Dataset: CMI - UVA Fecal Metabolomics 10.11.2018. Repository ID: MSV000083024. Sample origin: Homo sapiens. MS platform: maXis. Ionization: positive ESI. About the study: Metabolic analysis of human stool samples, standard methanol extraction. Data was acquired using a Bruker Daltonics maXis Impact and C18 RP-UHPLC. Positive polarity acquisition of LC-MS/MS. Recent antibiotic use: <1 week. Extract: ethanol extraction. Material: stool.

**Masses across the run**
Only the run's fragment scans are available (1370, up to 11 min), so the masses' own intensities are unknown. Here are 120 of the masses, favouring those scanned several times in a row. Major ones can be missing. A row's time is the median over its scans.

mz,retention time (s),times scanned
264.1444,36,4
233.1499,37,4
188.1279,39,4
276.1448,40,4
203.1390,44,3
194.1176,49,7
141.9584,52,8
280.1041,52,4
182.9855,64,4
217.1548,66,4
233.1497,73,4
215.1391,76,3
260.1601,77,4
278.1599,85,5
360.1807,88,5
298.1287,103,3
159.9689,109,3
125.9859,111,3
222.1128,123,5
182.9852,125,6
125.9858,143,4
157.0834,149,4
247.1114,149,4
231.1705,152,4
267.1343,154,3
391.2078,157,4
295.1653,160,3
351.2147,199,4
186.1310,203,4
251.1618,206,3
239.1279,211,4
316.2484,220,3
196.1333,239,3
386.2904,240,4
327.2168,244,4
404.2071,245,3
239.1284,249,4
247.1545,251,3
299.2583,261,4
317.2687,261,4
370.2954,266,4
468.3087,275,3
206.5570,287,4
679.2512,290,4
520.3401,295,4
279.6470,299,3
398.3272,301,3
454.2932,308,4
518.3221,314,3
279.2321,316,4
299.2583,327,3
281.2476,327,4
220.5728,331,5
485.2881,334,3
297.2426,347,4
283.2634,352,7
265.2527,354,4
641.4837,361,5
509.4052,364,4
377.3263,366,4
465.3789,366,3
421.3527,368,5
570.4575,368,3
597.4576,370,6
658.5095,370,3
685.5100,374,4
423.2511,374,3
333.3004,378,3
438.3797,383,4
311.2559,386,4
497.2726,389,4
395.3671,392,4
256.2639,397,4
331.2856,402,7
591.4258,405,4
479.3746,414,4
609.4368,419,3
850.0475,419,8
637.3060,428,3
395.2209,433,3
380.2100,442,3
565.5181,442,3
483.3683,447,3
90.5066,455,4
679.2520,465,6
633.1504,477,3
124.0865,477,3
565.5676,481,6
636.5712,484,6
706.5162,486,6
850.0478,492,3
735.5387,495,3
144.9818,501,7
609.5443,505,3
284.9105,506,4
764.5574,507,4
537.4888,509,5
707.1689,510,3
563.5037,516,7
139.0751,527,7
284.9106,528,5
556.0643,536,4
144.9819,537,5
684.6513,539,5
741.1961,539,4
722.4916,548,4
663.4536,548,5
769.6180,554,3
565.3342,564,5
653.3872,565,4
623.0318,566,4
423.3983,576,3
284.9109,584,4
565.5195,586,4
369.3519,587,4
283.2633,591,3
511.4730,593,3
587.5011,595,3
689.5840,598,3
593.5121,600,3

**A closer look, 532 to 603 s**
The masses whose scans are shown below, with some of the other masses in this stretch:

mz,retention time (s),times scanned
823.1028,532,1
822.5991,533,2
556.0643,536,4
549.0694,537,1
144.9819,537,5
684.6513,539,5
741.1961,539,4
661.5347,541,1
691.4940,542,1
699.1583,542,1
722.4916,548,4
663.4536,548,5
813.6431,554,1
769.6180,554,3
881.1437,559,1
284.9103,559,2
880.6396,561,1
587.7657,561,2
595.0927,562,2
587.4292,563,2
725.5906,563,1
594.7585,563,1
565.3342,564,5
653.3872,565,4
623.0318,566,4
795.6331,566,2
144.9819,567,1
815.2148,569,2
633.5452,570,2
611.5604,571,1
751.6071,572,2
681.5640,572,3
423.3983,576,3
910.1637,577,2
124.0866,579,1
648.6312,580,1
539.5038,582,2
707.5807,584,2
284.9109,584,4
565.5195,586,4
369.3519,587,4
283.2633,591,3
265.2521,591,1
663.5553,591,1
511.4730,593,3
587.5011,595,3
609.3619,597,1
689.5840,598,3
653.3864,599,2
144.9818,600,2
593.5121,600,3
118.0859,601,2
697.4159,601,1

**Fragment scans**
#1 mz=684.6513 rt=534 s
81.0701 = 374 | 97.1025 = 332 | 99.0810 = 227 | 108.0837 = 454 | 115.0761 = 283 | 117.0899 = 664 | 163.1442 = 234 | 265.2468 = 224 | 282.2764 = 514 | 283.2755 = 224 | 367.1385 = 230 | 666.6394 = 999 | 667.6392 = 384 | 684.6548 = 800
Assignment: Mass differences fit H2O to 666.6394. Low-mass fragments fit 81.0701 C6H9+. No formula scored well. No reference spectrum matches.

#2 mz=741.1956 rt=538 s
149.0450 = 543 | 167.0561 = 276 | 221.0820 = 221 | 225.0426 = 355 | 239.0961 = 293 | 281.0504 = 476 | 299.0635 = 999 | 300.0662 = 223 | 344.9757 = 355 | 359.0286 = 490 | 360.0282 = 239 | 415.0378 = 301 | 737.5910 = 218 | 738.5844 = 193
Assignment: Low-mass fragments fit 167.0561 C6H7N4O2+. No formula scored well. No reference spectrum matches.

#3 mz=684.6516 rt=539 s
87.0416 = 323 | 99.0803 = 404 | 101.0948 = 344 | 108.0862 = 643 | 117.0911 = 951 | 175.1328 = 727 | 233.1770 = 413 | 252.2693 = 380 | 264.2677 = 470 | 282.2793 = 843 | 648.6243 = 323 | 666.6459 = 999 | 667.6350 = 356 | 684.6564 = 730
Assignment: Low-mass fragments fit 117.0911 C6H13O2+, 99.0803 C6H11O+. No formula scored well. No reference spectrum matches.

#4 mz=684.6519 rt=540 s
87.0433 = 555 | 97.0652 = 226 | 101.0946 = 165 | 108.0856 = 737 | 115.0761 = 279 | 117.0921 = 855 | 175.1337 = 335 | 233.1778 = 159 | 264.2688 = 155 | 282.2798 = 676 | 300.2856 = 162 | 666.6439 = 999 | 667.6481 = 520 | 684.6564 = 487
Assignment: The ion is C42H86NO5+. A better scan would help confirm this.

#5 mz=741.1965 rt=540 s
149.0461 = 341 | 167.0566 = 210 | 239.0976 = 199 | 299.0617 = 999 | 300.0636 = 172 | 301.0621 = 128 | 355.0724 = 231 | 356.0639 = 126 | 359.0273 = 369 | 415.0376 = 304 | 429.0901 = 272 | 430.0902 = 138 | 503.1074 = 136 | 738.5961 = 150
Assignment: Reads as siloxane background ion.

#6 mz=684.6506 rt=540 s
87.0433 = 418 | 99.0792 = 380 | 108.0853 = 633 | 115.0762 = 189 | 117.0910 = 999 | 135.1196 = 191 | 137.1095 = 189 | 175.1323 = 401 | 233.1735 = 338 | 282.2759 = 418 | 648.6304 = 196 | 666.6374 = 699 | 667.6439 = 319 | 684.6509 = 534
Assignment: A weak lead: Cer 42:0;O4, C42H85NO5, [M+H]+.
Assigned peaks: 684.6509 C42H86NO5+ precursor | 666.6374 C42H84NO4+ (H2O lost) | 233.1735 C12H25O4+ | 175.1323 C9H19O3+ | 117.0910 C6H13O2+ | 99.0792 C6H11O+ | 87.0433 C4H7O2+

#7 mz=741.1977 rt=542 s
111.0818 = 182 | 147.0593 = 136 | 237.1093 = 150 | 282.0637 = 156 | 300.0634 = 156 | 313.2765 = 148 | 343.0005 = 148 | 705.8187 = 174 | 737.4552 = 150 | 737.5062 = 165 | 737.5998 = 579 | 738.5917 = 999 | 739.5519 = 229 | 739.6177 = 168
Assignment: Reads as siloxane background ion. A better scan would help confirm this.

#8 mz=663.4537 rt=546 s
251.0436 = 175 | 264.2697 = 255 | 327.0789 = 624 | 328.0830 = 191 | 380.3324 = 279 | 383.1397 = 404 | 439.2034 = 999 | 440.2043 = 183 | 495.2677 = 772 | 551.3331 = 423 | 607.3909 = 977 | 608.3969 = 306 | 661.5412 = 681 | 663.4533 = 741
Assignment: Tentatively Tris(2,4-di-tert-butylphenyl)phosphate, CC(C)(C)c1ccc(OP(=O)(Oc2ccc(C(C)(C)C)cc2C(C)(C)C)Oc2ccc(C(C)(C)C)cc2C(C)(C)C)c(C(C)(C)C)c1 or a related isomer (C42H63O4P, [M+H]+).

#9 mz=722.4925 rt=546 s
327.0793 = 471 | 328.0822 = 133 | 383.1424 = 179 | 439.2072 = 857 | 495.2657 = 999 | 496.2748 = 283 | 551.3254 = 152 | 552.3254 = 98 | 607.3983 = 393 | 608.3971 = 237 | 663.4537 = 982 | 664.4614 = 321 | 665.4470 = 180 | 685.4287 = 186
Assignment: Tentative composition C44H69NO5P+.
Assigned peaks: 664.4614 C42H65O4P+• | 663.4537 C42H64O4P+ (C2H5NO lost) | 608.3971 C38H57O4P+• | 551.3254 C34H48O4P+ | 495.2657 C30H40O4P+

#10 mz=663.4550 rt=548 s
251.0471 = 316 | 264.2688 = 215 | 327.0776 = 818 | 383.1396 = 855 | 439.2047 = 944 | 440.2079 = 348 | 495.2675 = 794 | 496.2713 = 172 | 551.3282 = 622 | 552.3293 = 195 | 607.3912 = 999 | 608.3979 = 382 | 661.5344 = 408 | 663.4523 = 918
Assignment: [M+H]+ of C42H63O4P, probably Tris(2,4-di-tert-butylphenyl)phosphate, CC(C)(C)c1ccc(OP(=O)(Oc2ccc(C(C)(C)C)cc2C(C)(C)C)Oc2ccc(C(C)(C)C)cc2C(C)(C)C)c(C(C)(C)C)c1. Likely class: Organic phosphoric acids and derivatives.
Candidates for C42H63O4P [M+H]+, with the chance of each: Tris(2,4-di-tert-butylphenyl)phosphate, CC(C)(C)c1ccc(OP(=O)(Oc2ccc(C(C)(C)C)cc2C(C)(C)C)Oc2ccc(C(C)(C)C)cc2C(C)(C)C)c(C(C)(C)C)c1: 78% | not listed: 22%
Assigned peaks: 663.4523 C42H64O4P+ precursor | 608.3979 C38H57O4P+• | 607.3912 C38H56O4P+ (C4H8 lost) | 551.3282 C34H48O4P+ | 383.1396 C22H24O4P+ | 327.0776 C18H16O4P+

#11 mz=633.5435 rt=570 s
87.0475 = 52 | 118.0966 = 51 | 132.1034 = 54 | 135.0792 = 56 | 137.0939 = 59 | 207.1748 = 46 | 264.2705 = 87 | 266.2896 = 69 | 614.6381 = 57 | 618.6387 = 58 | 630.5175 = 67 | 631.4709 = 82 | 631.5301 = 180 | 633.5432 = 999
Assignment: Tentative composition C38H74NaO5+. A better scan would help confirm this.

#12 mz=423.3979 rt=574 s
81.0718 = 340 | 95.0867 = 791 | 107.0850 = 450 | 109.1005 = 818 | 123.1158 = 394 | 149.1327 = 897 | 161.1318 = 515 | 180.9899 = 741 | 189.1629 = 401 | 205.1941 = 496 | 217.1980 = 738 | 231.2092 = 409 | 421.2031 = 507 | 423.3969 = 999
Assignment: Tentative composition C31H51+.

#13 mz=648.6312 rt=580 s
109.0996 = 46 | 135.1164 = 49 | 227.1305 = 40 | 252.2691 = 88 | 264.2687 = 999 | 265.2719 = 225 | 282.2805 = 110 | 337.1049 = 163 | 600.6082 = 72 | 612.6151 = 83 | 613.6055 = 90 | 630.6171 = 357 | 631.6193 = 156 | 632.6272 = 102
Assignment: Likely formula C42H81NO3 ([M+H]+, ion C42H82NO3+). Likely class: Sphingolipids. A better scan would help confirm this.
Assigned peaks: 630.6171 C42H80NO2+ (H2O lost) | 600.6082 C41H78NO+ (CH4O2 lost) | 264.2687 C18H34N+ | 135.1164 C10H15+

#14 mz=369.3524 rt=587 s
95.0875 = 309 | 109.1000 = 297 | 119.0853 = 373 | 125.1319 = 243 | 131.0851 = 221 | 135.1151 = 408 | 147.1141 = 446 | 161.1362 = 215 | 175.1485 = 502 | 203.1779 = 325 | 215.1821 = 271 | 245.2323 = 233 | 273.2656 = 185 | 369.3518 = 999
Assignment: The ion is C27H45+. Some main peaks are unassigned, so the spectrum may be mixed.

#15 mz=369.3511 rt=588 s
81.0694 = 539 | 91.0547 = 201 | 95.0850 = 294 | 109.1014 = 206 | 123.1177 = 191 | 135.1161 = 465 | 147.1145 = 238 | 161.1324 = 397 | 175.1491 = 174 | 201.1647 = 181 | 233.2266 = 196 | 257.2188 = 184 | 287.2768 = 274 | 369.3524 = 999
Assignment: The ion is C27H45+.

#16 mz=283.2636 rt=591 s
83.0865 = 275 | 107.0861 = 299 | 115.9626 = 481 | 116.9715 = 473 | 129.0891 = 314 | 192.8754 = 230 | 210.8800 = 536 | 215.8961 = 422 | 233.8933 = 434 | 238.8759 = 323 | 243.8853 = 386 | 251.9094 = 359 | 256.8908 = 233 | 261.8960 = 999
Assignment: Tentative composition C18H35O2+. Some main peaks are unassigned, so the spectrum may be mixed.

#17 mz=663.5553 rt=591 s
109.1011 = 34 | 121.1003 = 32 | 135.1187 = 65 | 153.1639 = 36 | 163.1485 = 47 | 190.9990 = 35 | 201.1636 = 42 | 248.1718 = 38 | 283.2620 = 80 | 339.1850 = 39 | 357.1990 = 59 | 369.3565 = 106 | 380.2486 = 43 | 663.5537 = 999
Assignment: Low-mass fragments fit 153.1639 C11H21+, 121.1003 C9H13+, 109.1011 C8H13+. No formula scored well. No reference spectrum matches.

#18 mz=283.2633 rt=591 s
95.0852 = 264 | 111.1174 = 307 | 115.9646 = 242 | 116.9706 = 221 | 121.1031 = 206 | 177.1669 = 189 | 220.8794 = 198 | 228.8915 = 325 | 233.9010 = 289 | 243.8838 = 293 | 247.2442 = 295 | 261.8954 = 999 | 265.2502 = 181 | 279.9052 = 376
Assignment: The ion is C18H35O2+. Some main peaks are unassigned, so the spectrum may be mixed.

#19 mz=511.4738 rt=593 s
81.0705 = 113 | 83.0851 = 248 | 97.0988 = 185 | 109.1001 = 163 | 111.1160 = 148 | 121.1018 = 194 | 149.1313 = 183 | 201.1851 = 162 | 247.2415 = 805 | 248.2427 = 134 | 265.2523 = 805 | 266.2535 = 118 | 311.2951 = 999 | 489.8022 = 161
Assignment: The ion is C32H63O4+. Likely class: Fatty Acyls.
Assigned peaks: 265.2523 C18H33O+ | 247.2415 C18H31+ | 201.1851 C12H25O2+ | 149.1313 C11H17+ | 121.1018 C9H13+ | 111.1160 C8H15+ | 109.1001 C8H13+ | 83.0851 C6H11+ | 81.0705 C6H9+

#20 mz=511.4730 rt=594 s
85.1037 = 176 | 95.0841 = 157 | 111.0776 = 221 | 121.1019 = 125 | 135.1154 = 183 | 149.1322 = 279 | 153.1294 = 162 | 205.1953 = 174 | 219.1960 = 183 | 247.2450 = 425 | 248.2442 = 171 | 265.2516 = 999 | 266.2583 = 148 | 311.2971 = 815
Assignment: Tentative composition C32H63O4+. A better scan would help confirm this.

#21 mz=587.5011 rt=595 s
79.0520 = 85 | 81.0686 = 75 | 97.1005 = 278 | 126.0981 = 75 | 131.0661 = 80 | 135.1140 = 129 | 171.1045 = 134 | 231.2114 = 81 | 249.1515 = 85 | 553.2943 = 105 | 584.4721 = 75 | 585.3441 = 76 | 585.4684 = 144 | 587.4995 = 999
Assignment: Tentative composition C38H67O4+. A better scan would help confirm this.

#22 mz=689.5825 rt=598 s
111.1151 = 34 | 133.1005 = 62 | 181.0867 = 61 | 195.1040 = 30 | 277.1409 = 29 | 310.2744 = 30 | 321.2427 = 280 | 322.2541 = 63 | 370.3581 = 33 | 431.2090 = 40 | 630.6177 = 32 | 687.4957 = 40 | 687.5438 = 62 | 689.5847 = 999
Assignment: Low-mass fragments fit 133.1005 C10H13+. No formula scored well. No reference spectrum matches.

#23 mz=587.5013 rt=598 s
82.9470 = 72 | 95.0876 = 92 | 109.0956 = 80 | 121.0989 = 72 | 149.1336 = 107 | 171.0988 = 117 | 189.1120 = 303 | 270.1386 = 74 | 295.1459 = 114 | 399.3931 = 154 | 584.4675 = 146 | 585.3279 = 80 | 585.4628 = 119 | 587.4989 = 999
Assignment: Tentative composition C38H67O4+. A better scan would help confirm this.

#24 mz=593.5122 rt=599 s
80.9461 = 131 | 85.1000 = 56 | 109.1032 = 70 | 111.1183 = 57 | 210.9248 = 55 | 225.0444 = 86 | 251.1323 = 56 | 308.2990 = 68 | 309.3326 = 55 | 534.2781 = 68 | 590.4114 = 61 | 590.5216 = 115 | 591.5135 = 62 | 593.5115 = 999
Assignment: No formula scored well. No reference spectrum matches.

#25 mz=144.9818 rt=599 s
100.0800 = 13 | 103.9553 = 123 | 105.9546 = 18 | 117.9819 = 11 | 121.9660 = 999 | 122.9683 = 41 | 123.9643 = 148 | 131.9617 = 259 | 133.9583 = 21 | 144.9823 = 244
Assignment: Reads as inorganic or metal-containing ion.

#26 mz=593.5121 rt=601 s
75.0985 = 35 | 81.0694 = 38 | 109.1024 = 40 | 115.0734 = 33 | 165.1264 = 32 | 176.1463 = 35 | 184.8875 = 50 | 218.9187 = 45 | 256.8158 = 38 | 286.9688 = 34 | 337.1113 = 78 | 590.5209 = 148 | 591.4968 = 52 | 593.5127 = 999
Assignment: Low-mass fragments fit 81.0694 C6H9+. No formula scored well. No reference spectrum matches.

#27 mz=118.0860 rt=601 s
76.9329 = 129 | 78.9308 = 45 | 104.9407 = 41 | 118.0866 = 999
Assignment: Tentative composition C5H12NO2+.

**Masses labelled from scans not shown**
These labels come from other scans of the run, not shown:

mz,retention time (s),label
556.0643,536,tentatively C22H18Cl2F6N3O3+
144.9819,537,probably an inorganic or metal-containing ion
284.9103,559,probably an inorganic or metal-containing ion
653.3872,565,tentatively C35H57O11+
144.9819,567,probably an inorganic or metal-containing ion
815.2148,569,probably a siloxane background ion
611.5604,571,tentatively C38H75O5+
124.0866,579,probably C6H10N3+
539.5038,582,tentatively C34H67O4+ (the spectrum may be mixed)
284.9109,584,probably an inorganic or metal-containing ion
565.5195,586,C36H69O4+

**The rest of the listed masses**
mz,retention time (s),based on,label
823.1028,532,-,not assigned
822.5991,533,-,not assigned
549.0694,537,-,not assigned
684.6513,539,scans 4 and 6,"tentatively Cer 42:0;O4, C42H85NO5 [M+H]+"
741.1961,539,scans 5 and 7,probably a siloxane background ion
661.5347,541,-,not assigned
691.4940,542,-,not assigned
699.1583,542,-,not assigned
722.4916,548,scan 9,tentatively C44H69NO5P+
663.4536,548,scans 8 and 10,"likely Tris(2,4-di-tert-butylphenyl)phosphate, C42H63O4P [M+H]+, usually a lab contaminant"
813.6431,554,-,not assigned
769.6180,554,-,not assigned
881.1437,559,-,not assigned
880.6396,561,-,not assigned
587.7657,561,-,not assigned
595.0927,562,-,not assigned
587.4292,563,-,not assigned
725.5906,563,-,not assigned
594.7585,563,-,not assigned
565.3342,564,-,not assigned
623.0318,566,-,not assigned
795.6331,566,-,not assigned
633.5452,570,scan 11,tentatively C38H74NaO5+
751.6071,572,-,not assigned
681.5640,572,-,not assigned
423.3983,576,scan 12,tentatively C31H51+
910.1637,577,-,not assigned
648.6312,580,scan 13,probably C42H81NO3 [M+H]+
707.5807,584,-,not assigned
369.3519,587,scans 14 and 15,probably C27H45+ (the spectrum may be mixed)
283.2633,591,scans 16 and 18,tentatively C18H35O2+ (the spectrum may be mixed)
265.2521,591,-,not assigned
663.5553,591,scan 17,not assigned
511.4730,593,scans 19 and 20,C32H63O4+
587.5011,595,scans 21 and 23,tentatively C38H67O4+
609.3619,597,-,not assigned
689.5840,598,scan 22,not assigned
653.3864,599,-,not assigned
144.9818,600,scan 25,probably an inorganic or metal-containing ion
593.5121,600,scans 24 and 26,not assigned
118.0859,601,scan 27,tentatively C5H12NO2+
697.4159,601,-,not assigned